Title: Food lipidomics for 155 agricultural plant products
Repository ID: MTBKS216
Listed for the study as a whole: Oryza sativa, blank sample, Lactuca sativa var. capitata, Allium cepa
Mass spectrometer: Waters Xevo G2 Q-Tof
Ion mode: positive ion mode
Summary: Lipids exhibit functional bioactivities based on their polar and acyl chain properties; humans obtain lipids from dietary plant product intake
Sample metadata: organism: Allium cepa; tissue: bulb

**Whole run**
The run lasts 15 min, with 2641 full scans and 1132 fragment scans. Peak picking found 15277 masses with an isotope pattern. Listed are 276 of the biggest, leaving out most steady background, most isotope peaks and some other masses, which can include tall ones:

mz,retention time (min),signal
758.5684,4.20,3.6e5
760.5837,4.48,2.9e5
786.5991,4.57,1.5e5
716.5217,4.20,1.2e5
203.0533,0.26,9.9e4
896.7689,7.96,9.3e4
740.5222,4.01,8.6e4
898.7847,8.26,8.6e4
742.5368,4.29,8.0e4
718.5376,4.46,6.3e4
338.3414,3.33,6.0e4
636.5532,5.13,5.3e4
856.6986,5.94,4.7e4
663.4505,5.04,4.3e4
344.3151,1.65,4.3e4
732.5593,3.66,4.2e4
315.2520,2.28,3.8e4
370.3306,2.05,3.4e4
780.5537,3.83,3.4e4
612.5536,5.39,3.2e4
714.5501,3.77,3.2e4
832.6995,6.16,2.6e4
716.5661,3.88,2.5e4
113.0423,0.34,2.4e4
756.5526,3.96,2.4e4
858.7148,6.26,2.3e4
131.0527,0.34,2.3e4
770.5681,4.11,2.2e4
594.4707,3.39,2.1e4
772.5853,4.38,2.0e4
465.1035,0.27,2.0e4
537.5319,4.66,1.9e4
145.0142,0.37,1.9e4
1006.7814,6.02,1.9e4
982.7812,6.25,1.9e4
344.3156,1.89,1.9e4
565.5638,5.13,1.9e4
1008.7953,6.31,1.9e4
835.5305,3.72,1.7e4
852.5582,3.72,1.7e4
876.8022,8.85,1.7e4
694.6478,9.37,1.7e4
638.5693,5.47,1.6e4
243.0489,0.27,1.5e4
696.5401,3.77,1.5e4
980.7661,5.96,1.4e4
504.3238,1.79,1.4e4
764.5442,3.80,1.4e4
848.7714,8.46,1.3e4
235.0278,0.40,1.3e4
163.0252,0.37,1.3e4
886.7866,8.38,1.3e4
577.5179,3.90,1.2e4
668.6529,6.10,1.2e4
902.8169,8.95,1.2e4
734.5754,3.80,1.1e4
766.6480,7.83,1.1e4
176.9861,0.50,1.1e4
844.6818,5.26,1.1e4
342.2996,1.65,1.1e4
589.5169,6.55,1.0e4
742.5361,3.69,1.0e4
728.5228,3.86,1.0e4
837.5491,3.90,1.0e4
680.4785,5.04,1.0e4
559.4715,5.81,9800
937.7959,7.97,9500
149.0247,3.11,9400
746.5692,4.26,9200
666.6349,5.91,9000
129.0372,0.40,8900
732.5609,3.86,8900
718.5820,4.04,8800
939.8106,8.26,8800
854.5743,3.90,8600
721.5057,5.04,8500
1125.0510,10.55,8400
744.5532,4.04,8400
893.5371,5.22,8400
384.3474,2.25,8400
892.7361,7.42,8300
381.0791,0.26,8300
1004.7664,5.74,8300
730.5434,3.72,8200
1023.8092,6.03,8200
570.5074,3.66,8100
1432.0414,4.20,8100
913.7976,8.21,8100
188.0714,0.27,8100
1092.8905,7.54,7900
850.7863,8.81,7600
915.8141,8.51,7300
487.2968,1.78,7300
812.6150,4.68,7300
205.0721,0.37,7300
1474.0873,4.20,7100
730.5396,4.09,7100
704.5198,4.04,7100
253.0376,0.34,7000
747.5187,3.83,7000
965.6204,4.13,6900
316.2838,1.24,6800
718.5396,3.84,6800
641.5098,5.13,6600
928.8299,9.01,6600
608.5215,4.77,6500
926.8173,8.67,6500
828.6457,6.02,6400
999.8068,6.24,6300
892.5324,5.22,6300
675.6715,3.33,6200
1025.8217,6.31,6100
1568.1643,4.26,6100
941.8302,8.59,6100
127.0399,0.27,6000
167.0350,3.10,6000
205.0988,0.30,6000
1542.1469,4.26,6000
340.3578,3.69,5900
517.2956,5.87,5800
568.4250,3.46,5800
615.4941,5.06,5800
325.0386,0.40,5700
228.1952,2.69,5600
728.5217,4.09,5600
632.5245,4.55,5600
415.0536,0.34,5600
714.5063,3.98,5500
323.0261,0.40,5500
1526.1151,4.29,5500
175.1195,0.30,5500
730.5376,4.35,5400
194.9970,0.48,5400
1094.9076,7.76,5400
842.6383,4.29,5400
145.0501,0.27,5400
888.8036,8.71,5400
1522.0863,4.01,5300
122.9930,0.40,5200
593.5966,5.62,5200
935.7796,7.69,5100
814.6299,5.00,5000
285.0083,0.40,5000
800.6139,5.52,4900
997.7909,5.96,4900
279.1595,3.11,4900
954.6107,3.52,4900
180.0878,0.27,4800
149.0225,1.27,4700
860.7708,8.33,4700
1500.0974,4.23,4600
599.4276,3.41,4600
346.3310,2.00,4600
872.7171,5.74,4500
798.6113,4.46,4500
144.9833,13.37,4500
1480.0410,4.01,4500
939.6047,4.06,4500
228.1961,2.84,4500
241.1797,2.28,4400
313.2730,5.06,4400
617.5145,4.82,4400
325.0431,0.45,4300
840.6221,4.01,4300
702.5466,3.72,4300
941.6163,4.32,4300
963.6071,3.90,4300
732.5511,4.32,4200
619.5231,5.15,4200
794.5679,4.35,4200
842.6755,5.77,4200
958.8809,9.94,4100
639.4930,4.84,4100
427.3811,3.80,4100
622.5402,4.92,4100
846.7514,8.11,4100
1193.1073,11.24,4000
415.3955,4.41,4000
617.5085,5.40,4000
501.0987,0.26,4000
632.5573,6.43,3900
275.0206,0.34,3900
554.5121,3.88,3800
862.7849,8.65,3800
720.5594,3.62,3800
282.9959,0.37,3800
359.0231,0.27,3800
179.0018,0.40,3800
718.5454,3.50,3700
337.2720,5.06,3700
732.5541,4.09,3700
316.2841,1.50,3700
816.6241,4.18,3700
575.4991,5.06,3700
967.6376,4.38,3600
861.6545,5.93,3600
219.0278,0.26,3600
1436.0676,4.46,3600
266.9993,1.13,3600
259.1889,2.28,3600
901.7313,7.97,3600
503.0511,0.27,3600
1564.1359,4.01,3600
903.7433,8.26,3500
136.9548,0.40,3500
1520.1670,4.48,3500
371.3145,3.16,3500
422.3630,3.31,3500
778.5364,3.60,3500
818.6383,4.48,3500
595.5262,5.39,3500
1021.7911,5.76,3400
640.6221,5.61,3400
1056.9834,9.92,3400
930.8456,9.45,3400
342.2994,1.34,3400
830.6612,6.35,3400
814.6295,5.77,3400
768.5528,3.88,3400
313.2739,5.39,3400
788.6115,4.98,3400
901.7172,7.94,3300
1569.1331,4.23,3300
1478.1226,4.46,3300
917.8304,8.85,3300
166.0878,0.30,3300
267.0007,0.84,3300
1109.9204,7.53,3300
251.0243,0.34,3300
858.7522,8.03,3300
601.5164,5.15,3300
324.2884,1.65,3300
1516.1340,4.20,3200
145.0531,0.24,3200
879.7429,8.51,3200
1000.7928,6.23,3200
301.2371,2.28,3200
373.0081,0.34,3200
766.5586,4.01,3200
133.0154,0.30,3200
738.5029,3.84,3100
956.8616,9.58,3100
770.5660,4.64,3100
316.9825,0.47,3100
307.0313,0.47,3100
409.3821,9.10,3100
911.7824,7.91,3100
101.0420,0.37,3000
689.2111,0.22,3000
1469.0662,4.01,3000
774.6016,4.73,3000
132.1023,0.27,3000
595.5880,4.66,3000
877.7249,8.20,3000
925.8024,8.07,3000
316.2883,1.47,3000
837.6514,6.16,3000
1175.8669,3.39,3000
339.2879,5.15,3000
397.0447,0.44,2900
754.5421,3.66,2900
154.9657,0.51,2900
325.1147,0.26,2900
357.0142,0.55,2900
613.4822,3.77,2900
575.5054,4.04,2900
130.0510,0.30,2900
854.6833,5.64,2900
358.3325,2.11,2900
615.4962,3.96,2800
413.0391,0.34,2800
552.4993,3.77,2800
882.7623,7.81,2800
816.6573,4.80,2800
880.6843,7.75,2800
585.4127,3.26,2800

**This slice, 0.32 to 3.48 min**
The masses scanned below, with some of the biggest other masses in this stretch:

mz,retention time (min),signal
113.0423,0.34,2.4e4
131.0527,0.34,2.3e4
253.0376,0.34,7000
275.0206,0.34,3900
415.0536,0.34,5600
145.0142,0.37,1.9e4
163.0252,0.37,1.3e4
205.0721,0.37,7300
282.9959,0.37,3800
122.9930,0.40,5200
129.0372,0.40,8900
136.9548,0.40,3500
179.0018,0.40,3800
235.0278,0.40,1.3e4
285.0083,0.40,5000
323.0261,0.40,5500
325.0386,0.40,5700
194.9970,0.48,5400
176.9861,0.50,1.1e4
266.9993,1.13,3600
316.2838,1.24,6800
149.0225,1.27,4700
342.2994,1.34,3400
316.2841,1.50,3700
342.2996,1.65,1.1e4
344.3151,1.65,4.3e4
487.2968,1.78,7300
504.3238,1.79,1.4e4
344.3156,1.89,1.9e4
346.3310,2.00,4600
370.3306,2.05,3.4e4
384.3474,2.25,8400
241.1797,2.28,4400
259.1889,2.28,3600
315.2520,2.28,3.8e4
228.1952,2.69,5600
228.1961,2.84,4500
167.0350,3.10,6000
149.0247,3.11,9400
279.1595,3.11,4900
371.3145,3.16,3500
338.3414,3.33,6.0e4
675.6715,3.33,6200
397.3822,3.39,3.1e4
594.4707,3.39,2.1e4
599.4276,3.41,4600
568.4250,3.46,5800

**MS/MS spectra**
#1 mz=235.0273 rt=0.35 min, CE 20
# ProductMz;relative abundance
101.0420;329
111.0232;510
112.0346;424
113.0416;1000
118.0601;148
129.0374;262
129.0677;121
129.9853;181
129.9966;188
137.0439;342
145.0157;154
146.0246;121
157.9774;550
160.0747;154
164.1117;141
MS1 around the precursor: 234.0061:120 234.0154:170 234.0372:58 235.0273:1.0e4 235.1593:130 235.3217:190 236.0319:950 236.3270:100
C9H15OS3+; most likely C9H14OS3 as [M+H]+. No structure assigned. A better scan would help confirm this. Estimated probability 0.82.
Possible structures for C9H14OS3 [M+H]+ (probability):
  Ajoene, C=CCSSC=CC[S+]([O-])CC=C 0.37
  4-prop-2-enyl-3-prop-2-enylsulfinyldithiolane, C=CCC1CSSC1S(=O)CC=C 0.06
  none of these 0.57
Peak assignments:
  101.0420 C5H9S+
  113.0416 C6H9S+
  129.0374 C6H9OS+
  137.0439 C5H13S2+
  145.0157 C6H9S2+

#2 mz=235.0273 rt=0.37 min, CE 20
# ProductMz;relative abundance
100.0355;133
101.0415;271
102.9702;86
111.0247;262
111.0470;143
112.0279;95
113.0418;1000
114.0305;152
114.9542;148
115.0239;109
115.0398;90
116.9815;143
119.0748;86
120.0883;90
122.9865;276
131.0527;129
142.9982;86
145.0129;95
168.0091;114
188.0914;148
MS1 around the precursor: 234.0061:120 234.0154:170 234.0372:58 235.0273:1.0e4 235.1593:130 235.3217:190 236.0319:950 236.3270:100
C9H15OS3+; most likely C9H14OS3 as [M+H]+. No structure assigned. A better scan would help confirm this. Estimated probability 0.82.
Possible structures for C9H14OS3 [M+H]+ (probability):
  Ajoene, C=CCSSC=CC[S+]([O-])CC=C 0.37
  4-prop-2-enyl-3-prop-2-enylsulfinyldithiolane, C=CCC1CSSC1S(=O)CC=C 0.06
  none of these 0.57
Peak assignments:
  101.0415 C5H9S+
  113.0418 C6H9S+
  116.9815 C4H5S2+
  131.0527 C6H11OS+
  142.9982 C6H7S2+
  145.0129 C6H9S2+

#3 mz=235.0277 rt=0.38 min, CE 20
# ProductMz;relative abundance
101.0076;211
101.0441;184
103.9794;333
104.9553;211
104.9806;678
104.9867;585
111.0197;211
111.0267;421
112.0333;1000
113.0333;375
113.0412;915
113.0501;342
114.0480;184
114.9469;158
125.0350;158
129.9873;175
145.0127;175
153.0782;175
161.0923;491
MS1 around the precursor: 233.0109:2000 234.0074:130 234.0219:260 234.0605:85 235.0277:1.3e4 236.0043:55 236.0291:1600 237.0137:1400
Tentative composition C9H15OS3+. A better scan would help confirm this. Much of the strong signal is not assigned to this ion.

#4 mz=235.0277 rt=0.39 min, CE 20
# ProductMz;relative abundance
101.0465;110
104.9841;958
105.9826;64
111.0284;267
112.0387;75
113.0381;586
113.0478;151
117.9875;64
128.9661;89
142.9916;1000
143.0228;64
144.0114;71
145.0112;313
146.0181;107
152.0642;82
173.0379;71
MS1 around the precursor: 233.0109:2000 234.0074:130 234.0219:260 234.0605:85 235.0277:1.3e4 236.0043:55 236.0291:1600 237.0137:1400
Tentative composition C9H15OS3+. A better scan would help confirm this. Much of the strong signal is not assigned to this ion.

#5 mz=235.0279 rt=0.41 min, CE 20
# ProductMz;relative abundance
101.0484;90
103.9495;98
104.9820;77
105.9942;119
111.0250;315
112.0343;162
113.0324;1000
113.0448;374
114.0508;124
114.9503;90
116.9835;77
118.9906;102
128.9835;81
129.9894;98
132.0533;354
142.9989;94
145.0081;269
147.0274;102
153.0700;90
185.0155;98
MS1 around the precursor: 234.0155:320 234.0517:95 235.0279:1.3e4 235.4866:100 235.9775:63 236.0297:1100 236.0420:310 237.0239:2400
Tentative composition C9H15OS3+. A better scan would help confirm this. Much of the strong signal is not assigned to this ion.

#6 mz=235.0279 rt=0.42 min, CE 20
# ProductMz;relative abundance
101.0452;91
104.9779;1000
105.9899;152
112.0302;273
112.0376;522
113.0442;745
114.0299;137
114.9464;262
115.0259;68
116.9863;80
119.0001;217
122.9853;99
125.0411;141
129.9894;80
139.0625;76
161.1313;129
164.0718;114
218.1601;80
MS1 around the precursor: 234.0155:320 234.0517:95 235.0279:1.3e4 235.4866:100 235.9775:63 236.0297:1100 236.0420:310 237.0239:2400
Tentative composition C9H15OS3+. A better scan would help confirm this. Much of the strong signal is not assigned to this ion.

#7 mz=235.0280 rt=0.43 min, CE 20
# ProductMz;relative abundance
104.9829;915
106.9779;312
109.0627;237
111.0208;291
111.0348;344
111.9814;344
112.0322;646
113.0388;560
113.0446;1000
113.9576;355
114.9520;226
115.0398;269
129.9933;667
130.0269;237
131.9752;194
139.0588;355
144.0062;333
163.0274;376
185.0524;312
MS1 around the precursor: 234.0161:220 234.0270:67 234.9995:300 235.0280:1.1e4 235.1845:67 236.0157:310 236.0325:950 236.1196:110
Tentative composition C9H15OS3+. A better scan would help confirm this.

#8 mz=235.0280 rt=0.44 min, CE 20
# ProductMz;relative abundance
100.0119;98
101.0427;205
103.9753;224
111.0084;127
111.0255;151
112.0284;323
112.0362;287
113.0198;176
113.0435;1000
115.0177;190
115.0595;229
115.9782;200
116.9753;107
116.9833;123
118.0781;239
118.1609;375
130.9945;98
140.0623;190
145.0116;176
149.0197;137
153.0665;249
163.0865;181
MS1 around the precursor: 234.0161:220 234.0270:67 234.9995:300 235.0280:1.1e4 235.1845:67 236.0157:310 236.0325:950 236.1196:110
Tentative composition C9H15OS3+. A better scan would help confirm this. Much of the strong signal is not assigned to this ion.

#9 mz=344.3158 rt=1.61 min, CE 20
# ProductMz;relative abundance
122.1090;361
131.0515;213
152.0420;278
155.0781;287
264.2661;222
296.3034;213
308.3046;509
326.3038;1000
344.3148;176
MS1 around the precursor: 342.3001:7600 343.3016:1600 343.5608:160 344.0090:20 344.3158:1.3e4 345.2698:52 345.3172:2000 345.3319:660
Tentative composition C20H42NO3+. Estimated probability 0.83.
Peak assignments:
  264.2661 C18H34N+
  326.3038 C20H40NO2+
  344.3148 precursor

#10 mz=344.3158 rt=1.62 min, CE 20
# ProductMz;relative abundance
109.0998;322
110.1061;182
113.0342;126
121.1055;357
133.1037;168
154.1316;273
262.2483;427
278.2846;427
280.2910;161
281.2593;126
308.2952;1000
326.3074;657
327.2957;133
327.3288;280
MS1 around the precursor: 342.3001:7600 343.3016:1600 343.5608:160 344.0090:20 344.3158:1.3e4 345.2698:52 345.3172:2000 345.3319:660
The ion is C20H42NO3+. Estimated probability 0.91.
Peak assignments:
  109.0998 C8H13+
  278.2846 C19H36N+
  308.2952 C20H38NO+
  326.3074 C20H40NO2+

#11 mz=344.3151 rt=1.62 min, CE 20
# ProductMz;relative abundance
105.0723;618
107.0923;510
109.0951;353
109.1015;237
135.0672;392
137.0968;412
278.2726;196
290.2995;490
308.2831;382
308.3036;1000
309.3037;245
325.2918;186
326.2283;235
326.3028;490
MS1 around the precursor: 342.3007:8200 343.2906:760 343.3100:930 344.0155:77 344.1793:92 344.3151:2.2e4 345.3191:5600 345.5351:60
The ion is C20H42NO3+. A better scan would help confirm this. Much of the strong signal is not assigned to this ion.

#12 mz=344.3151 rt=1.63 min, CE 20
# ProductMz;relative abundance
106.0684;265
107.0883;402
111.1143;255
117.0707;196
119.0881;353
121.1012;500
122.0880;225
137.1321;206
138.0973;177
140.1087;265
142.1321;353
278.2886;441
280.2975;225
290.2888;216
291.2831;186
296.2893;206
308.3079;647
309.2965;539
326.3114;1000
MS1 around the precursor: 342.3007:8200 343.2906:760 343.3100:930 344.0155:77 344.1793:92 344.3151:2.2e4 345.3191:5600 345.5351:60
Tentative composition C20H42NO3+. A better scan would help confirm this. Much of the strong signal is not assigned to this ion.

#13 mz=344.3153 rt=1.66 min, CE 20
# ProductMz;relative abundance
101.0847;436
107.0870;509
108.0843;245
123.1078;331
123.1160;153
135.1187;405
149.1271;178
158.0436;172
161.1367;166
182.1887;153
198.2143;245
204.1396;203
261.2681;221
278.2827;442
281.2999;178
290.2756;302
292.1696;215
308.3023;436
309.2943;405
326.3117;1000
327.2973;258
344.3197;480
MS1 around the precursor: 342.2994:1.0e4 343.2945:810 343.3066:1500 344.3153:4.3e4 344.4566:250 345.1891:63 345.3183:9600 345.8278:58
Tentative composition C20H42NO3+. Much of the strong signal is not assigned to this ion.

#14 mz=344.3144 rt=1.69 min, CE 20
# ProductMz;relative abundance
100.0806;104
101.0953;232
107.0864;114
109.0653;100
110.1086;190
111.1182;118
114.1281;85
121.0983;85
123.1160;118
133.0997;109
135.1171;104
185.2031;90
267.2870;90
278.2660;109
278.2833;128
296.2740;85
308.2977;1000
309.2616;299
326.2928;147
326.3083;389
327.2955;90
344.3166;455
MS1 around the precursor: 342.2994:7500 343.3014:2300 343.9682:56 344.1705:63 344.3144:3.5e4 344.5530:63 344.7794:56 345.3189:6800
The ion is C20H42NO3+. Estimated probability 0.94.
Peak assignments:
  101.0953 C6H13O+
  107.0864 C8H11+
  109.0653 C7H9O+
  111.1182 C8H15+
  114.1281 C7H16N+
  123.1160 C9H15+
  133.0997 C10H13+
  135.1171 C10H15+
  278.2833 C19H36N+
  308.2977 C20H38NO+
  326.3083 C20H40NO2+
  344.3166 precursor

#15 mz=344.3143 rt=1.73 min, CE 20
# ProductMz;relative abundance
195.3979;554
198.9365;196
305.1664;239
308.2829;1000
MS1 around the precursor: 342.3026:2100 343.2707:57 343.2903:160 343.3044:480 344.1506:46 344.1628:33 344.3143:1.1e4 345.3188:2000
Tentative composition C20H42NO3+. Much of the strong signal is not assigned to this ion.

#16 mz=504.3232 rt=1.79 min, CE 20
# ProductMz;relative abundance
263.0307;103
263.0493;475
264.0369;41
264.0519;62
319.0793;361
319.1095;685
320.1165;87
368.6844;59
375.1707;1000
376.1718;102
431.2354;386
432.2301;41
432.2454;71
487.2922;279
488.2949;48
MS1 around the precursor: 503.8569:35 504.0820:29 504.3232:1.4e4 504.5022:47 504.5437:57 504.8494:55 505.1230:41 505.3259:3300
Tentatively CC(C)(C)c1cc2c(c(C(C)(C)C)c1)OP(=O)(O)Oc1c(cc(C(C)(C)C)cc1C(C)(C)C)C2 (C29H43O4P, [M+NH4]+). Estimated probability 0.59.
Possible structures for C29H43O4P [M+NH4]+ (probability):
  CC(C)(C)c1cc2c(c(C(C)(C)C)c1)OP(=O)(O)Oc1c(cc(C(C)(C)C)cc1C(C)(C)C)C2 0.59
  none of these 0.41
Peak assignments:
  319.1095 C17H20O4P+
  375.1707 C21H28O4P+
  431.2354 C25H36O4P+
  432.2301 C24H35NO4P+
  487.2922 C29H44O4P+

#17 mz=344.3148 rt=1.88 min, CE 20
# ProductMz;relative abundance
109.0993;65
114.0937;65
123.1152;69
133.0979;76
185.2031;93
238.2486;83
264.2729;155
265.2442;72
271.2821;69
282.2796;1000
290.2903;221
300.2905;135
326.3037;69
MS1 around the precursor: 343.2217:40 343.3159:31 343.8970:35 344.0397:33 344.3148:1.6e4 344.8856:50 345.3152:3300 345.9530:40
The ion is C20H42NO3+. Estimated probability 0.94.
Peak assignments:
  123.1152 C9H15+
  282.2796 C18H36NO+
  300.2905 C18H38NO2+
  326.3037 C20H40NO2+

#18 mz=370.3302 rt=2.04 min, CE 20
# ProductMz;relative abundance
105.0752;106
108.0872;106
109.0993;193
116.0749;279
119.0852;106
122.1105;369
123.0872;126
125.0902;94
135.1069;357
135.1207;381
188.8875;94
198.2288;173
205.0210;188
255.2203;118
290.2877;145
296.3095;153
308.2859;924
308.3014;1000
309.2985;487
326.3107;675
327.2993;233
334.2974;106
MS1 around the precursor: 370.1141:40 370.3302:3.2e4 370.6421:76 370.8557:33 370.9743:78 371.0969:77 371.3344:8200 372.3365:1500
Tentative composition C22H44NO3+. A better scan would help confirm this. Much of the strong signal is not assigned to this ion.

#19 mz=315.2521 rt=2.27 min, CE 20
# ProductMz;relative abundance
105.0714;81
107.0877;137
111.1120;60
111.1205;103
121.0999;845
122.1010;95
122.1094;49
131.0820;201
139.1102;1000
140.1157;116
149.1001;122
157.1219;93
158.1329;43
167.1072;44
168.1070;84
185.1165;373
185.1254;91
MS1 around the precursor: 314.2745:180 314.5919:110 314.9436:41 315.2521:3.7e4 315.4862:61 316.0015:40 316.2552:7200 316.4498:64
Tentatively Dibutyl sebacate, CCCCOC(=O)CCCCCCCCC(=O)OCCCC (C18H34O4, [M+H]+). Estimated probability 0.59. Likely class: Fatty Acyls.
Possible structures for C18H34O4 [M+H]+ (probability):
  Dibutyl sebacate, CCCCOC(=O)CCCCCCCCC(=O)OCCCC 0.59
  bis(2-methylpropyl) decanedioate, CC(C)COC(=O)CCCCCCCCC(=O)OCC(C)C 0.07
  none of these 0.34
Peak assignments:
  105.0714 C8H9+
  121.0999 C9H13+
  139.1102 C9H15O+
  157.1219 C9H17O2+
  167.1072 C10H15O2+
  185.1165 C10H17O3+

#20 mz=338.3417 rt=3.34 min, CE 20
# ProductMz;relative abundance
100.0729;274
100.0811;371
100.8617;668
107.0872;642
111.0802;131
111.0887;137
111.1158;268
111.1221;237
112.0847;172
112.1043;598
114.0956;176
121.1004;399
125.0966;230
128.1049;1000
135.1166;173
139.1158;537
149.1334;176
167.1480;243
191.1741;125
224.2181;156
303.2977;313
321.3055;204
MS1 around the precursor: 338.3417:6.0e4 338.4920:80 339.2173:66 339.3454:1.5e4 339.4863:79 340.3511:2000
Tentative composition C22H44NO+. Much of the strong signal is not assigned to this ion.

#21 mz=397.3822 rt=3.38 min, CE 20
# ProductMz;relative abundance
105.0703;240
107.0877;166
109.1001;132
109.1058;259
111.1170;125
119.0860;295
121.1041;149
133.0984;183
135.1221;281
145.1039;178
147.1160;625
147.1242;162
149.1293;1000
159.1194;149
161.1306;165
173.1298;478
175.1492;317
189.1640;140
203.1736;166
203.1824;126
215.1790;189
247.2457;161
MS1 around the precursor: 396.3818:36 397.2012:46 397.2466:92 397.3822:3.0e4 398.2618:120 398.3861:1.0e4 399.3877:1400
The ion is C29H49+. May be an in-source fragment. Much of the strong signal is not assigned to this ion.

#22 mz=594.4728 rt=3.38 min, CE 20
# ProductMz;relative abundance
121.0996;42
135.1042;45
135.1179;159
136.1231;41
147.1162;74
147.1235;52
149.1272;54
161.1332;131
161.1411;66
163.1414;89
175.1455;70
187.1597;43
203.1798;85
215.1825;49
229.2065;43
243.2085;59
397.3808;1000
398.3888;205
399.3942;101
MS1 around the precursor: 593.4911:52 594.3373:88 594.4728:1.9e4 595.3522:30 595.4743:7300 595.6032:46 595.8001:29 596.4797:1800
[M+NH4]+ of C35H60O6; probably Daucosterol, CCC(CCC(C)C1CCC2C3CC=C4CC(OC5OC(CO)C(O)C(O)C5O)CCC4(C)C3CCC12C)C(C)C or a near isomer. Estimated probability 0.83. Likely class: Steroids and steroid derivatives.
Possible structures for C35H60O6 [M+NH4]+ (probability):
  Daucosterol, CCC(CCC(C)C1CCC2C3CC=C4CC(OC5OC(CO)C(O)C(O)C5O)CCC4(C)C3CCC12C)C(C)C 0.42
  CCC(CCC(C)C1CCC2CC3CC=C4C(OC5OC(CO)C(O)C(O)C5O)CCCC4(C)C3CC21C)C(C)C 0.07
  CCC(CCC(C)C1CCC2(C)C3CC=C4CC(OC5OC(CO)C(O)C(O)C5O)CCC4C3CCC12C)C(C)C 0.06
  none of these 0.45
Peak assignments:
  121.0996 C9H13+
  135.1179 C10H15+
  147.1162 C11H15+
  161.1332 C12H17+
  203.1798 C15H23+
  243.2085 C18H27+
  397.3808 C29H49+

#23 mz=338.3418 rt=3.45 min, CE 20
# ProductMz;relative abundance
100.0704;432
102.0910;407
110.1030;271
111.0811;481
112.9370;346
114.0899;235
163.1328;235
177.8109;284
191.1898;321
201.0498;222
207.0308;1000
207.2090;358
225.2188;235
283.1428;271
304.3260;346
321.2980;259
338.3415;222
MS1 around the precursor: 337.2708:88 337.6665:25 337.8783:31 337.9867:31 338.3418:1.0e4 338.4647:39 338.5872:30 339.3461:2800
Tentative composition C22H44NO+. A better scan would help confirm this. Much of the strong signal is not assigned to this ion.

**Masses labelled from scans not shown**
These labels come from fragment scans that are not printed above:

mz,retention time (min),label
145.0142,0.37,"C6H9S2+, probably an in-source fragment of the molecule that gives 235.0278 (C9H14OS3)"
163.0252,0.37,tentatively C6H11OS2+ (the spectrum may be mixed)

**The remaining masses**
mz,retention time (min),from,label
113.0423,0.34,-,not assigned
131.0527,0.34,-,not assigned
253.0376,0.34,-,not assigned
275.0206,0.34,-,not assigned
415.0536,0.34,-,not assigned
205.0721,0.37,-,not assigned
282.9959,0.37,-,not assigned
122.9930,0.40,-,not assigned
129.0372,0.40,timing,probably an in-source fragment of the molecule that gives 235.0278 (C9H14OS3)
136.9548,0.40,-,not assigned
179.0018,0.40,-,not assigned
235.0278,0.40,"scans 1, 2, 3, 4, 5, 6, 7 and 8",probably C9H14OS3 [M+H]+
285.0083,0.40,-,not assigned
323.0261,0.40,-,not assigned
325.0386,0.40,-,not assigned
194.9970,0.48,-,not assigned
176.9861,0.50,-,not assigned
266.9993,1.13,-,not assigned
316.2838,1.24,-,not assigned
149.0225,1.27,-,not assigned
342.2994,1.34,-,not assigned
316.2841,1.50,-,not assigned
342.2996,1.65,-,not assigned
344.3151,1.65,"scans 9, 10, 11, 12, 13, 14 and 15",tentatively C20H42NO3+
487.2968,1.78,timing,"probably [M+H]+ of the molecule that gives 504.3238 (C29H43O4P), usually a lab contaminant"
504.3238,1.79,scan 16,"tentatively CC(C)(C)c1cc2c(c(C(C)(C)C)c1)OP(=O)(O)Oc1c(cc(C(C)(C)C)cc1C(C)(C)C)C2, C29H43O4P [M+NH4]+, usually a lab contaminant"
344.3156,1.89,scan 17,C20H42NO3+
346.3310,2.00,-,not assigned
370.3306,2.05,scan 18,tentatively C22H44NO3+ (the spectrum may be mixed)
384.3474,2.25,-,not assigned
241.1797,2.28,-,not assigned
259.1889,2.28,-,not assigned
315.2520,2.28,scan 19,"tentatively Dibutyl sebacate, C18H34O4 [M+H]+, usually a lab contaminant"
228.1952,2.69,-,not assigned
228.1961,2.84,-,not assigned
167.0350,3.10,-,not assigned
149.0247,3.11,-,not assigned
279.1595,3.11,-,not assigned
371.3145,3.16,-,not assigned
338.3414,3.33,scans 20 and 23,tentatively C22H44NO+ (the spectrum may be mixed)
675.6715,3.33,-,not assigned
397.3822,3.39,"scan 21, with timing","C29H49+, probably an in-source fragment of the molecule that gives 594.4707 (likely Daucosterol or an isomer)"
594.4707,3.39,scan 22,"likely Daucosterol or an isomer, C35H60O6 [M+NH4]+"
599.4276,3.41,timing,probably [M+Na]+ of the molecule that gives 594.4707 (likely Daucosterol or an isomer)
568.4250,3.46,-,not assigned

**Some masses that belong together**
- At 0.40 min, 3 masses probably come from one molecule, C9H14OS3: 235.0278 [M+H]+, 129.0372 fragment and 145.0142 fragment.
- At 1.79 min, 2 masses probably come from one molecule, tentatively CC(C)(C)c1cc2c(c(C(C)(C)C)c1)OP(=O)(O)Oc1c(cc(C(C)(C)C)cc1C(C)(C)C)C2 (C29H43O4P), usually a lab contaminant: 504.3238 [M+NH4]+ and 487.2968 [M+H]+.
- At 3.39 min, 3 masses probably come from one molecule, likely Daucosterol or an isomer (C35H60O6): 594.4707 [M+NH4]+, 599.4276 [M+Na]+ and 397.3822 fragment.